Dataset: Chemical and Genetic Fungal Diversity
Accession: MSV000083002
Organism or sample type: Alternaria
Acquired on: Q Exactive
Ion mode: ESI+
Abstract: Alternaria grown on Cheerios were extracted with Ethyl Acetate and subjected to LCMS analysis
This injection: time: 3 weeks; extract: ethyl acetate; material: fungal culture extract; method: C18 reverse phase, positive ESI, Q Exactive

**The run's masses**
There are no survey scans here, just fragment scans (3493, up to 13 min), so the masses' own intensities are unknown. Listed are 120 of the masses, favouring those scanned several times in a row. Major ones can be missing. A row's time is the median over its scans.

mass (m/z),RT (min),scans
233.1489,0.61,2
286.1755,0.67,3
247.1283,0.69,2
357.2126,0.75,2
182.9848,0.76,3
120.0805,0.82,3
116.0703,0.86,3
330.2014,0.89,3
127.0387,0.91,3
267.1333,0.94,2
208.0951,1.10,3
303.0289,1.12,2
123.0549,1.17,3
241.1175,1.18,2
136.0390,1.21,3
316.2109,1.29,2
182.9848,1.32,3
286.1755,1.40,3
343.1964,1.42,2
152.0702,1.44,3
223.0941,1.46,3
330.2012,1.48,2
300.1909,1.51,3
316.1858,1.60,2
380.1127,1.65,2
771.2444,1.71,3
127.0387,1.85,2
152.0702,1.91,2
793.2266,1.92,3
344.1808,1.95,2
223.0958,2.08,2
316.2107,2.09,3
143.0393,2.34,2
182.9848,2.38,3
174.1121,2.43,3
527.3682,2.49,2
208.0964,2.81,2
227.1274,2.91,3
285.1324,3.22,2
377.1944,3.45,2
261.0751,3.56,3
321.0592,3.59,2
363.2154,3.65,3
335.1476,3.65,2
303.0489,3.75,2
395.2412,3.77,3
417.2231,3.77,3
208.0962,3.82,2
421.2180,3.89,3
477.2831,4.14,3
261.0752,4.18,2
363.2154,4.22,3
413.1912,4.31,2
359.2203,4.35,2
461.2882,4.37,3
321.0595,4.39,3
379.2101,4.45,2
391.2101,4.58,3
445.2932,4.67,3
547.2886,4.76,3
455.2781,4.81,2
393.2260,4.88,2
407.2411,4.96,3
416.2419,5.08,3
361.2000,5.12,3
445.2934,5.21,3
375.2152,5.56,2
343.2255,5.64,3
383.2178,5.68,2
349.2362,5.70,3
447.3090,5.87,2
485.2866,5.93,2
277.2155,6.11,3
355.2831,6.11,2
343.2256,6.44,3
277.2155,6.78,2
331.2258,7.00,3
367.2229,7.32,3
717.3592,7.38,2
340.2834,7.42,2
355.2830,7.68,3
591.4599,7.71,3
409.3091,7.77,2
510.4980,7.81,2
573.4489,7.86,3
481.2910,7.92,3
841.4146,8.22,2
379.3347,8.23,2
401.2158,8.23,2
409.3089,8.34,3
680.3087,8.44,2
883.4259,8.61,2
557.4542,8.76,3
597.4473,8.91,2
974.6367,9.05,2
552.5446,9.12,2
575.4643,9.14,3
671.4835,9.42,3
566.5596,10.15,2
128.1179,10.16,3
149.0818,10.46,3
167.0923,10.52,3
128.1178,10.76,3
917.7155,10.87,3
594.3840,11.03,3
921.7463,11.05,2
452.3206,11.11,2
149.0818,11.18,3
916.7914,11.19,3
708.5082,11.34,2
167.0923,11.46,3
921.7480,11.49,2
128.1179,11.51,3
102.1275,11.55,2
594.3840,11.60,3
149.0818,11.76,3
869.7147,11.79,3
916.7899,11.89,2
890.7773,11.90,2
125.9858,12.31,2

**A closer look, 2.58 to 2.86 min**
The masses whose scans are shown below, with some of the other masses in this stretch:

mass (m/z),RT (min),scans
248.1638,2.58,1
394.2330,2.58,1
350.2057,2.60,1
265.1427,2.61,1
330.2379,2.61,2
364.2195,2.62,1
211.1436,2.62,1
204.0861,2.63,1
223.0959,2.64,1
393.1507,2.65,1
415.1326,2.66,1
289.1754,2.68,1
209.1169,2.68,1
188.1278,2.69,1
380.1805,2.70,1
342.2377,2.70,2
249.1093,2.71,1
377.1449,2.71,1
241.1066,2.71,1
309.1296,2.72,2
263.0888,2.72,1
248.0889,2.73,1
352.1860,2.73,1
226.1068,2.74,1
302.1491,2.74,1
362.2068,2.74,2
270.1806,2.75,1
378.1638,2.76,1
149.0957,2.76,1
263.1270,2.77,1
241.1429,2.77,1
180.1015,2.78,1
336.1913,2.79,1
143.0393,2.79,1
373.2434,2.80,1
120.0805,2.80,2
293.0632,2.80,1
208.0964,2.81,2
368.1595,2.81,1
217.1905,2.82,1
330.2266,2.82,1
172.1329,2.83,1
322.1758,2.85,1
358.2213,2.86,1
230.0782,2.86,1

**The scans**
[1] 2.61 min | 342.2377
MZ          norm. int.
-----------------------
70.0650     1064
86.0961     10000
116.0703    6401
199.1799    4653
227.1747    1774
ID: Tentatively Ile-Ile-Pro, CCC(C)C(N)C(=O)NC(C(=O)N1CCCC1C(=O)O)C(C)CC or a related isomer (C17H31N3O4, [M+H]+). Estimated probability 0.53. Likely class: Carboxylic acids and derivatives.
Peak assignments:
  70.0650 C4H8N+
  86.0961 C5H12N+
  116.0703 C5H10NO2+
  199.1799 C11H23N2O+
  227.1747 C12H23N2O2+
Chance of each structure for C17H31N3O4 [M+H]+:
  Ile-Ile-Pro, CCC(C)C(N)C(=O)NC(C(=O)N1CCCC1C(=O)O)C(C)CC 0.25
  Ile-Leu-Pro, CCC(C)C(N)C(=O)NC(CC(C)C)C(=O)N1CCCC1C(=O)O 0.08
  Leu-Ile-Pro, CCC(C)C(NC(=O)C(N)CC(C)C)C(=O)N1CCCC1C(=O)O 0.05
  Leu-Leu-Pro, CC(C)CC(N)C(=O)NC(CC(C)C)C(=O)N1CCCC1C(=O)O 0.05
  none of these 0.57

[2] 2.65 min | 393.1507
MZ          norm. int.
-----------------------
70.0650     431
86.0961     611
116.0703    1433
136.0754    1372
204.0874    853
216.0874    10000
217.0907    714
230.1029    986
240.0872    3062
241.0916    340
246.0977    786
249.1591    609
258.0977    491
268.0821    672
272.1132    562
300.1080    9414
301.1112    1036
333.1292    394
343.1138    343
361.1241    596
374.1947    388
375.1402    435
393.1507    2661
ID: Tentatively COC(=O)NC(C(=O)OC)C(O)Cc1c(C)nc2n(C)c3nc[nH]c3c(=O)n12 (C16H20N6O6, [M+H]+). Estimated probability 0.66. Likely class: Carboxylic acids and derivatives.
Peak assignments:
  70.0650 C4H8N+
  86.0961 C5H12N+
  116.0703 C5H10NO2+
  136.0754 C8H10NO+
  204.0874 C9H10N5O+
  216.0874 C10H10N5O+
  230.1029 C11H12N5O+
  240.0872 C12H10N5O+
  246.0977 C11H12N5O2+
  249.1591 C14H21N2O2+
  258.0977 C12H12N5O2+
  268.0821 C13H10N5O2+
  272.1132 C13H14N5O2+
  300.1080 C14H14N5O3+ (loss of C2H7NO3)
  361.1241 C15H17N6O5+ (loss of CH4O)
  375.1402 C16H19N6O5+ (loss of H2O)
  393.1507 precursor
Chance of each structure for C16H20N6O6 [M+H]+:
  COC(=O)NC(C(=O)OC)C(O)Cc1c(C)nc2n(C)c3nc[nH]c3c(=O)n12 0.66
  COC(=O)NC(CC(O)c1c(C)nc2n(C)c3nc[nH]c3c(=O)n12)C(=O)OC (in silico) 0.03
  none of these 0.31

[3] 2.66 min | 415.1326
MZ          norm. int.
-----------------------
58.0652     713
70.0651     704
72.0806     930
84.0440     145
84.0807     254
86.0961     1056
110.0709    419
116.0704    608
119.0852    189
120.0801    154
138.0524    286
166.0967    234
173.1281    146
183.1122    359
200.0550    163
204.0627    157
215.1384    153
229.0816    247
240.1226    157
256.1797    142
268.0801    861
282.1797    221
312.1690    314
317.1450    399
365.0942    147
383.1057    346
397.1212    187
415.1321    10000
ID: Appears at about the same time as scan 2, and the two masses fit one molecule, C16H20N6O6, as [M+H]+ there and [M+Na]+ here. Tentatively COC(=O)NC(C(=O)OC)C(O)Cc1c(C)nc2n(C)c3nc[nH]c3c(=O)n12 (C16H20N6O6, [M+Na]+). This ion alone may not settle the call. Estimated probability 0.61.
Peak assignments:
  58.0652 C3H8N+
  70.0651 C4H8N+
  72.0806 C4H10N+
  84.0440 C4H6NO+
  84.0807 C5H10N+
  86.0961 C5H12N+
  110.0709 C5H8N3+
  116.0704 C5H10NO2+
  119.0852 C9H11+
  120.0801 C8H10N+
  138.0524 C5H9NNaO2+
  166.0967 C8H12N3O+
  173.1281 C8H17N2O2+
  183.1122 C9H15N2O2+
  200.0550 C8H10NO5+
  204.0627 C9H11NNaO3+
  229.0816 C9H13N2O5+
  240.1226 C12H18NO4+
  317.1450 C13H20N5NaO3+•
  383.1057 C15H16N6NaO5+ (loss of CH4O)
  397.1212 C16H18N6NaO5+ (loss of H2O)
  415.1321 precursor

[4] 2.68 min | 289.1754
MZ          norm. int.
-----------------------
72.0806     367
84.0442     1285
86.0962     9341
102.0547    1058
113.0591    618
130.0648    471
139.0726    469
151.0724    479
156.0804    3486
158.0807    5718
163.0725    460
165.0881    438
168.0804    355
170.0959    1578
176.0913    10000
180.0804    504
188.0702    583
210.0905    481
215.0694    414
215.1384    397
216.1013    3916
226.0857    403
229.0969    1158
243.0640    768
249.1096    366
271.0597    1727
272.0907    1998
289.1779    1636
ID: Best ion formula, uncertain: C13H25N2O5+. Estimated probability 0.59. Likely class: Carboxylic acids and derivatives.
Peak assignments:
  84.0442 C4H6NO+
  86.0962 C5H12N+
  102.0547 C4H8NO2+
  113.0591 C6H9O2+
  130.0648 C9H8N+
  156.0804 C11H10N+
  158.0807 C7H12NO3+
  170.0959 C12H12N+
  176.0913 C7H14NO4+
  289.1779 precursor

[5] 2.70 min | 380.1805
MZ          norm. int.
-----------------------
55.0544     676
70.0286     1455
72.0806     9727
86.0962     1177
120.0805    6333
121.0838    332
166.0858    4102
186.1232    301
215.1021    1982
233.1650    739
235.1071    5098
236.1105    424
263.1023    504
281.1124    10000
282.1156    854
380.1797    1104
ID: Tentatively Val-Asp-Phe, CC(C)C(N)C(=O)NC(CC(=O)O)C(=O)NC(Cc1ccccc1)C(=O)O or a related isomer (C18H25N3O6, [M+H]+). Estimated probability 0.54. Likely class: Polypeptides.
Peak assignments:
  55.0544 C4H7+
  70.0286 C3H4NO+
  72.0806 C4H10N+
  86.0962 C5H12N+
  120.0805 C8H10N+
  166.0858 C9H12NO2+
  215.1021 C9H15N2O4+
  233.1650 C14H21N2O+
  235.1071 C12H15N2O3+
  263.1023 C13H15N2O4+
  281.1124 C13H17N2O5+ (loss of C5H9NO)
  380.1797 precursor

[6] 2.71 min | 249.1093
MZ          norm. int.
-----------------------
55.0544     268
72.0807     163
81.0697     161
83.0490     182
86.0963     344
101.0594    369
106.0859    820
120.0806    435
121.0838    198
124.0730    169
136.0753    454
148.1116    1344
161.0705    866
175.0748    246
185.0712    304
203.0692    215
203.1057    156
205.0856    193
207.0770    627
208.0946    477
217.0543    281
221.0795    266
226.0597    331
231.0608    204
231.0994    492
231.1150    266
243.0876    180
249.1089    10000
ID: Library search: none. No confident formula. Neutral losses: H2O to 231.0994. Small ions: 120.0806 C8H10N+, 106.0859 C4H12NO2+, 101.0594 C5H9O2+, 86.0963 C5H12N+, 83.0490 C5H7O+, 81.0697 C6H9+, 72.0807 C4H10N+, 55.0544 C4H7+.

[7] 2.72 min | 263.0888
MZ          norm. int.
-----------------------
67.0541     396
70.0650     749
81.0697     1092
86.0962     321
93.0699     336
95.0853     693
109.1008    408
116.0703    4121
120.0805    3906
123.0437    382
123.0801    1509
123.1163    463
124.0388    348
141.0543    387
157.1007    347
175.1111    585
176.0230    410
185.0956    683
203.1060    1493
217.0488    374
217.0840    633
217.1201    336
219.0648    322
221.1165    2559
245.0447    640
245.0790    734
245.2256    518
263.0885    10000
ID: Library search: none. No confident formula. Neutral losses: H2O to 245.0790, CH2O2 to 217.0840. Small ions: 141.0543 C7H9O3+, 124.0388 C6H6NO2+, 123.1163 C9H15+, 123.0801 C8H11O+, 123.0437 C7H7O2+, 120.0805 C8H10N+, 116.0703 C5H10NO2+, 109.1008 C8H13+, 95.0853 C7H11+, 93.0699 C7H9+, 86.0962 C5H12N+, 81.0697 C6H9+, 70.0650 C4H8N+, 67.0541 C5H7+.

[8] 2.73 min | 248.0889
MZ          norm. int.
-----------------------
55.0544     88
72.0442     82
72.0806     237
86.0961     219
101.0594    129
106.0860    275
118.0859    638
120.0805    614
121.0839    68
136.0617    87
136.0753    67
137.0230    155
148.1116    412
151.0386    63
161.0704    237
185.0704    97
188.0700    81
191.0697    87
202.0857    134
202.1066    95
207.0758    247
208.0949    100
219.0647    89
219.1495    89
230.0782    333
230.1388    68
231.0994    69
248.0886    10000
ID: Best ion formula, uncertain: C11H15NNaO4+. Estimated probability 0.59.
Peak assignments:
  55.0544 C4H7+
  72.0442 C3H6NO+
  72.0806 C4H10N+
  86.0961 C5H12N+
  101.0594 C5H9O2+
  106.0860 C4H12NO2+
  118.0859 C5H12NO2+
  120.0805 C8H10N+
  136.0753 C8H10NO+
  137.0230 C7H5O3+
  151.0386 C8H7O3+ (loss of C3H8NNaO)
  188.0700 C11H10NO2+
  191.0697 C11H11O3+
  230.0782 C11H13NNaO3+ (loss of H2O)
  248.0886 precursor

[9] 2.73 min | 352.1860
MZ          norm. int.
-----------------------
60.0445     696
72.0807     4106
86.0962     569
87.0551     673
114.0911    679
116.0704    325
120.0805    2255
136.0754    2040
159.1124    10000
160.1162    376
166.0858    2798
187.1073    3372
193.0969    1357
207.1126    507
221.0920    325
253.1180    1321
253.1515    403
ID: Tentatively Val-Ser-Phe, CC(C)C(N)C(=O)NC(CO)C(=O)NC(Cc1ccccc1)C(=O)O or a related isomer (C17H25N3O5, [M+H]+). Estimated probability 0.69. Likely class: Polypeptides.
Peak assignments:
  60.0445 C2H6NO+
  72.0807 C4H10N+
  86.0962 C5H12N+
  87.0551 C3H7N2O+
  114.0911 C6H12NO+
  120.0805 C8H10N+
  136.0754 C8H10NO+
  159.1124 C7H15N2O2+
  166.0858 C9H12NO2+
  187.1073 C8H15N2O3+
  193.0969 C10H13N2O2+
  207.1126 C11H15N2O2+
  253.1180 C12H17N2O4+ (loss of C5H9NO)

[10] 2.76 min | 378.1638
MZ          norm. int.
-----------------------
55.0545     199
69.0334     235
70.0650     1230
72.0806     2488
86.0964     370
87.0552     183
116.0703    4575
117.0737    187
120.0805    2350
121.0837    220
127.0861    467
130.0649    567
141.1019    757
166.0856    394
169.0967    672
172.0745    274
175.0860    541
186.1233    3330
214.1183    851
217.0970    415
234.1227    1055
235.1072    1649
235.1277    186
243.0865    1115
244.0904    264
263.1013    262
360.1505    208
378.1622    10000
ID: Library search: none. Candidate ion formulas, none certain: C18H24N3O6+ 0.19. Neutral losses: C8H13NO5 to 175.0860. Small ions: 169.0967 C8H13N2O2+, 141.1019 C7H13N2O+, 130.0649 C9H8N+, 127.0861 C6H11N2O+, 120.0805 C8H10N+, 116.0703 C5H10NO2+, 86.0964 C5H12N+, 72.0806 C4H10N+, 70.0650 C4H8N+, 69.0334 C4H5O+.

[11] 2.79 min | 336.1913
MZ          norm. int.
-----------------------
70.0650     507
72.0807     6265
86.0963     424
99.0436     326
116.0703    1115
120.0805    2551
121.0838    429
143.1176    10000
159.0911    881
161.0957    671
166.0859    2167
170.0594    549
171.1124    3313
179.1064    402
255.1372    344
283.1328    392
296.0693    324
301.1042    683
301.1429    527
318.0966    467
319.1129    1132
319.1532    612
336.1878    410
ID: Tentatively Ala-Val-Phe, CC(N)C(=O)NC(C(=O)NC(Cc1ccccc1)C(=O)O)C(C)C or a related isomer (C17H25N3O4, [M+H]+). Estimated probability 0.52. Likely class: Polypeptides.
Peak assignments:
  70.0650 C4H8N+
  72.0807 C4H10N+
  86.0963 C5H12N+
  116.0703 C5H10NO2+
  120.0805 C8H10N+
  143.1176 C7H15N2O+
  159.0911 C10H11N2+
  161.0957 C11H13O+
  166.0859 C9H12NO2+
  170.0594 C11H8NO+
  171.1124 C8H15N2O2+
  179.1064 C11H15O2+
  336.1878 precursor
Chance of each structure for C17H25N3O4 [M+H]+:
  Ala-Val-Phe, CC(N)C(=O)NC(C(=O)NC(Cc1ccccc1)C(=O)O)C(C)C 0.25
  Val-Ala-Phe, CC(NC(=O)C(N)C(C)C)C(=O)NC(Cc1ccccc1)C(=O)O 0.07
  none of these 0.68

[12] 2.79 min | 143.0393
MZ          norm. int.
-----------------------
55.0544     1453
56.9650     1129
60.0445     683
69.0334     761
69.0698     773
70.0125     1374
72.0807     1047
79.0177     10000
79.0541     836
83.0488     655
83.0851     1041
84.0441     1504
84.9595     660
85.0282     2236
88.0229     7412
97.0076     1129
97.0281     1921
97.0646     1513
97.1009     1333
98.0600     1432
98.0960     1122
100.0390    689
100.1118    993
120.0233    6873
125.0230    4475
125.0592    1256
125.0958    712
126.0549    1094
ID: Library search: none. No confident formula. Small ions: 98.0600 C5H8NO+, 97.0646 C6H9O+, 84.0441 C4H6NO+, 83.0488 C5H7O+, 79.0541 C6H7+, 69.0698 C5H9+, 69.0334 C4H5O+.

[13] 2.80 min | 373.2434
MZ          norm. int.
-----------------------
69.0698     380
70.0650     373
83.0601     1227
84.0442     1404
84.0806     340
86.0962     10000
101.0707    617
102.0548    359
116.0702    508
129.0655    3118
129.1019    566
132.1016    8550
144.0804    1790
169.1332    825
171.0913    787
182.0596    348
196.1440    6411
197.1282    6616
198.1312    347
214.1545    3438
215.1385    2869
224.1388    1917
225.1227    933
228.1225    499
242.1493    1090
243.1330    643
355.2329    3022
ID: C17H33N4O5+; most likely C17H32N4O5 as [M+H]+. No structure assigned. Estimated probability 0.97.
Peak assignments:
  83.0601 C4H7N2+
  84.0442 C4H6NO+
  86.0962 C5H12N+
  101.0707 C4H9N2O+
  116.0702 C5H10NO2+
  129.0655 C5H9N2O2+
  129.1019 C6H13N2O+
  132.1016 C6H14NO2+
  144.0804 C10H10N+
  169.1332 C9H17N2O+
  171.0913 C11H11N2+
  196.1440 C10H18N3O+
  197.1282 C10H17N2O2+
  214.1545 C10H20N3O2+
  215.1385 C10H19N2O3+
  224.1388 C11H18N3O2+
  225.1227 C11H17N2O3+
  228.1225 C11H18NO4+
  242.1493 C11H20N3O3+
  243.1330 C11H19N2O4+
  355.2329 C17H31N4O4+ (loss of H2O)
Chance of each structure for C17H32N4O5 [M+H]+:
  Gln-Ile-Leu, CCC(C)C(NC(=O)C(N)CCC(N)=O)C(=O)NC(CC(C)C)C(=O)O 0.08
  Gln-Leu-Ile, CCC(C)C(NC(=O)C(CC(C)C)NC(=O)C(N)CCC(N)=O)C(=O)O 0.05
  Gln-Leu-Leu, CC(C)CC(NC(=O)C(CC(C)C)NC(=O)C(N)CCC(N)=O)C(=O)O 0.05
  none of these 0.82

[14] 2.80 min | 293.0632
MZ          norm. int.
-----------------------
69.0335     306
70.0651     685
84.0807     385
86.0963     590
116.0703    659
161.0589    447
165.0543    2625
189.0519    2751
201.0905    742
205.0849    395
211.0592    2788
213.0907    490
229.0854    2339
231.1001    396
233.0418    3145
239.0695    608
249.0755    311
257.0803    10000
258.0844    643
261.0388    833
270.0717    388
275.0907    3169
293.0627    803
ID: Best ion formula, uncertain: C12H14NaO7+.

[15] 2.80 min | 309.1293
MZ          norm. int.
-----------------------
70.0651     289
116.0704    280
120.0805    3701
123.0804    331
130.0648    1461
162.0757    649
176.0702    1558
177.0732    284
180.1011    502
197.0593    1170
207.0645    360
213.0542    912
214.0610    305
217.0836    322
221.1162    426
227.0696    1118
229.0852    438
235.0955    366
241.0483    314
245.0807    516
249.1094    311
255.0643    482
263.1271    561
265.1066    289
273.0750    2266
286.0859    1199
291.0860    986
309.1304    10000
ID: Likely metal adduct ion. Estimated probability 0.57.

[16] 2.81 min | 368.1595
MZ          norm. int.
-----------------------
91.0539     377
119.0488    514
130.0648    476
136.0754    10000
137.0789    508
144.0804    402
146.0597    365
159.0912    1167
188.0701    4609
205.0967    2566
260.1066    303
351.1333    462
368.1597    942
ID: Likely YW dipeptide, NC(Cc1ccc(O)cc1)C(=O)NC(Cc1c[nH]c2ccccc12)C(=O)O or a close isomer (C20H21N3O4, [M+H]+). Estimated probability 0.75. Likely class: Carboxylic acids and derivatives.
Peak assignments:
  119.0488 C8H7O+
  130.0648 C9H8N+
  136.0754 C8H10NO+
  144.0804 C10H10N+
  159.0912 C10H11N2+
  188.0701 C11H10NO2+
  205.0967 C11H13N2O2+
  351.1333 C20H19N2O4+ (loss of NH3)
  368.1597 precursor

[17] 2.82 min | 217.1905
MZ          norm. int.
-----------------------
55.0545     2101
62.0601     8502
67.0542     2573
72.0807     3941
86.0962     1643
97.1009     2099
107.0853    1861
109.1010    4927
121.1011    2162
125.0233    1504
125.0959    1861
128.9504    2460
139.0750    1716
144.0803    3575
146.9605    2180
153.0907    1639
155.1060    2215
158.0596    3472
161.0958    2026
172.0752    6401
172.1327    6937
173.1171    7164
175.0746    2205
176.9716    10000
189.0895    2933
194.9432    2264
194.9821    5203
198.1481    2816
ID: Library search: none. No confident formula. Neutral losses: C2H7N to 172.1327. Small ions: 172.1327 C9H18NO2+, 109.1010 C8H13+, 97.1009 C7H13+, 86.0962 C5H12N+, 72.0807 C4H10N+, 62.0601 C2H8NO+, 55.0545 C4H7+.

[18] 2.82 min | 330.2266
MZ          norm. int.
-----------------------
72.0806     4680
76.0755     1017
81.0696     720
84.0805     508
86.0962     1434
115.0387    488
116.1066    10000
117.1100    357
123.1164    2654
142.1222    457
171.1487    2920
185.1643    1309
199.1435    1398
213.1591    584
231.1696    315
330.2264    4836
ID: Best ion formula, uncertain: C17H32NO5+. This scan alone may not settle the call. Estimated probability 0.81.
Peak assignments:
  72.0806 C4H10N+
  76.0755 C3H10NO+
  81.0696 C6H9+
  84.0805 C5H10N+
  86.0962 C5H12N+
  115.0387 C5H7O3+
  116.1066 C6H14NO+
  123.1164 C9H15+
  142.1222 C8H16NO+
  330.2264 precursor

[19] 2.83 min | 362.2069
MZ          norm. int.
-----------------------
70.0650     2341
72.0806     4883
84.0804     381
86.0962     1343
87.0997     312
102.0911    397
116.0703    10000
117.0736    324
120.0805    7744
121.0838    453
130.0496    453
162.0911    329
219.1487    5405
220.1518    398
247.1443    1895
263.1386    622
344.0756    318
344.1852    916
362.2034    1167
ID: Tentatively Val-Phe-Pro, CC(C)C(N)C(=O)NC(Cc1ccccc1)C(=O)N1CCCC1C(=O)O or a related isomer (C19H27N3O4, [M+H]+). Estimated probability 0.51. Likely class: Carboxylic acids and derivatives.
Peak assignments:
  70.0650 C4H8N+
  72.0806 C4H10N+
  86.0962 C5H12N+
  116.0703 C5H10NO2+
  120.0805 C8H10N+
  130.0496 C5H8NO3+
  219.1487 C13H19N2O+
  247.1443 C14H19N2O2+
  263.1386 C14H19N2O3+ (loss of C5H9NO)
  362.2034 precursor
Chance of each structure for C19H27N3O4 [M+H]+:
  Val-Phe-Pro, CC(C)C(N)C(=O)NC(Cc1ccccc1)C(=O)N1CCCC1C(=O)O 0.43
  none of these 0.57

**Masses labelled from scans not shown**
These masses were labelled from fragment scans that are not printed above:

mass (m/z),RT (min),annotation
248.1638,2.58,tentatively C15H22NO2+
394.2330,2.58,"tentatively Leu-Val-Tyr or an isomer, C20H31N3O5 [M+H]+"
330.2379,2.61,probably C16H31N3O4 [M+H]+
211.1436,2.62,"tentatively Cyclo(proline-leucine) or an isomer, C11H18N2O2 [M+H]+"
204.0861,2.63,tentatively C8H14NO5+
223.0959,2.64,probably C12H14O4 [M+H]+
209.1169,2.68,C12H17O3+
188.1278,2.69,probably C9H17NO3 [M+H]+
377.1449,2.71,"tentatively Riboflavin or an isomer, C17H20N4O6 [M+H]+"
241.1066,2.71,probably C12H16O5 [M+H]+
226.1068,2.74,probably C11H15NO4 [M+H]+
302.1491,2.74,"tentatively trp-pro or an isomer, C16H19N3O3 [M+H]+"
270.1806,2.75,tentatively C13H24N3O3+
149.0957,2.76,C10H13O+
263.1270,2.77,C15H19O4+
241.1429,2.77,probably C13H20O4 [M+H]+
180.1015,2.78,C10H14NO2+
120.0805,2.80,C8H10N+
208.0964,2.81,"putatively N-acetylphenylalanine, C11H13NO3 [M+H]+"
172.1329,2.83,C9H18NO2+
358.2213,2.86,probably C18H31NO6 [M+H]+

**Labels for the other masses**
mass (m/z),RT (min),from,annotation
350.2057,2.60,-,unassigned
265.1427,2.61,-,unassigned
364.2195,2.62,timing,probably [M+Na]+ of the molecule that gives 342.2377 (tentatively Ile-Ile-Pro or an isomer)
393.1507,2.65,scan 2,"tentatively COC(=O)NC(C(=O)OC)C(O)Cc1c(C)nc2n(C)c3nc[nH]c3c(=O)n12, C16H20N6O6 [M+H]+"
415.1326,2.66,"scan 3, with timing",probably [M+Na]+ of the molecule that gives 393.1507 (C16H20N6O6)
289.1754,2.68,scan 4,tentatively C13H25N2O5+
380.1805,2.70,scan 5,"tentatively Val-Asp-Phe or an isomer, C18H25N3O6 [M+H]+"
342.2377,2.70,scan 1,"tentatively Ile-Ile-Pro or an isomer, C17H31N3O4 [M+H]+"
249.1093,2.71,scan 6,unassigned
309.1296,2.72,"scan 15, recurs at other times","probably a metal adduct ion (perhaps background, or a peak's tail)"
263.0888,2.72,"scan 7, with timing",probably [M+Na]+ of the molecule that gives 241.1066 (C12H16O5)
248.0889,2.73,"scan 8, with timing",probably [M+Na]+ of the molecule that gives 226.1068 (C11H15NO4)
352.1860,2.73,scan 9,"tentatively Val-Ser-Phe or an isomer, C17H25N3O5 [M+H]+"
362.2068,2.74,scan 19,"tentatively Val-Phe-Pro or an isomer, C19H27N3O4 [M+H]+"
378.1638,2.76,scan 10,unassigned
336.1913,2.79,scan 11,"tentatively Ala-Val-Phe or an isomer, C17H25N3O4 [M+H]+"
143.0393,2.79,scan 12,unassigned
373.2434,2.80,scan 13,probably C17H32N4O5 [M+H]+
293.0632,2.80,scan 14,tentatively C12H14NaO7+
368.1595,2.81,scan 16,"likely YW dipeptide or an isomer, C20H21N3O4 [M+H]+"
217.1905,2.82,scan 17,unassigned
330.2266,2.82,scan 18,tentatively C17H32NO5+
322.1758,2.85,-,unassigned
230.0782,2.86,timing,probably [M+Na]+ of the molecule that gives 208.0964 (putatively N-acetylphenylalanine)

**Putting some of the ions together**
- At 2.65 min, 2 masses probably come from one molecule, tentatively COC(=O)NC(C(=O)OC)C(O)Cc1c(C)nc2n(C)c3nc[nH]c3c(=O)n12 (C16H20N6O6): 393.1507 [M+H]+ and 415.1326 [M+Na]+.
- At 2.70 min, 2 masses probably come from one molecule, tentatively Ile-Ile-Pro or an isomer (C17H31N3O4): 342.2377 [M+H]+ and 364.2195 [M+Na]+.
- At 2.71 min, 2 masses probably come from one molecule, C12H16O5: 241.1066 [M+H]+ and 263.0888 [M+Na]+.
- At 2.74 min, 2 masses probably come from one molecule, C11H15NO4: 226.1068 [M+H]+ and 248.0889 [M+Na]+.
- At 2.81 min, 2 masses probably come from one molecule, putatively N-acetylphenylalanine (C11H13NO3): 208.0964 [M+H]+ and 230.0782 [M+Na]+.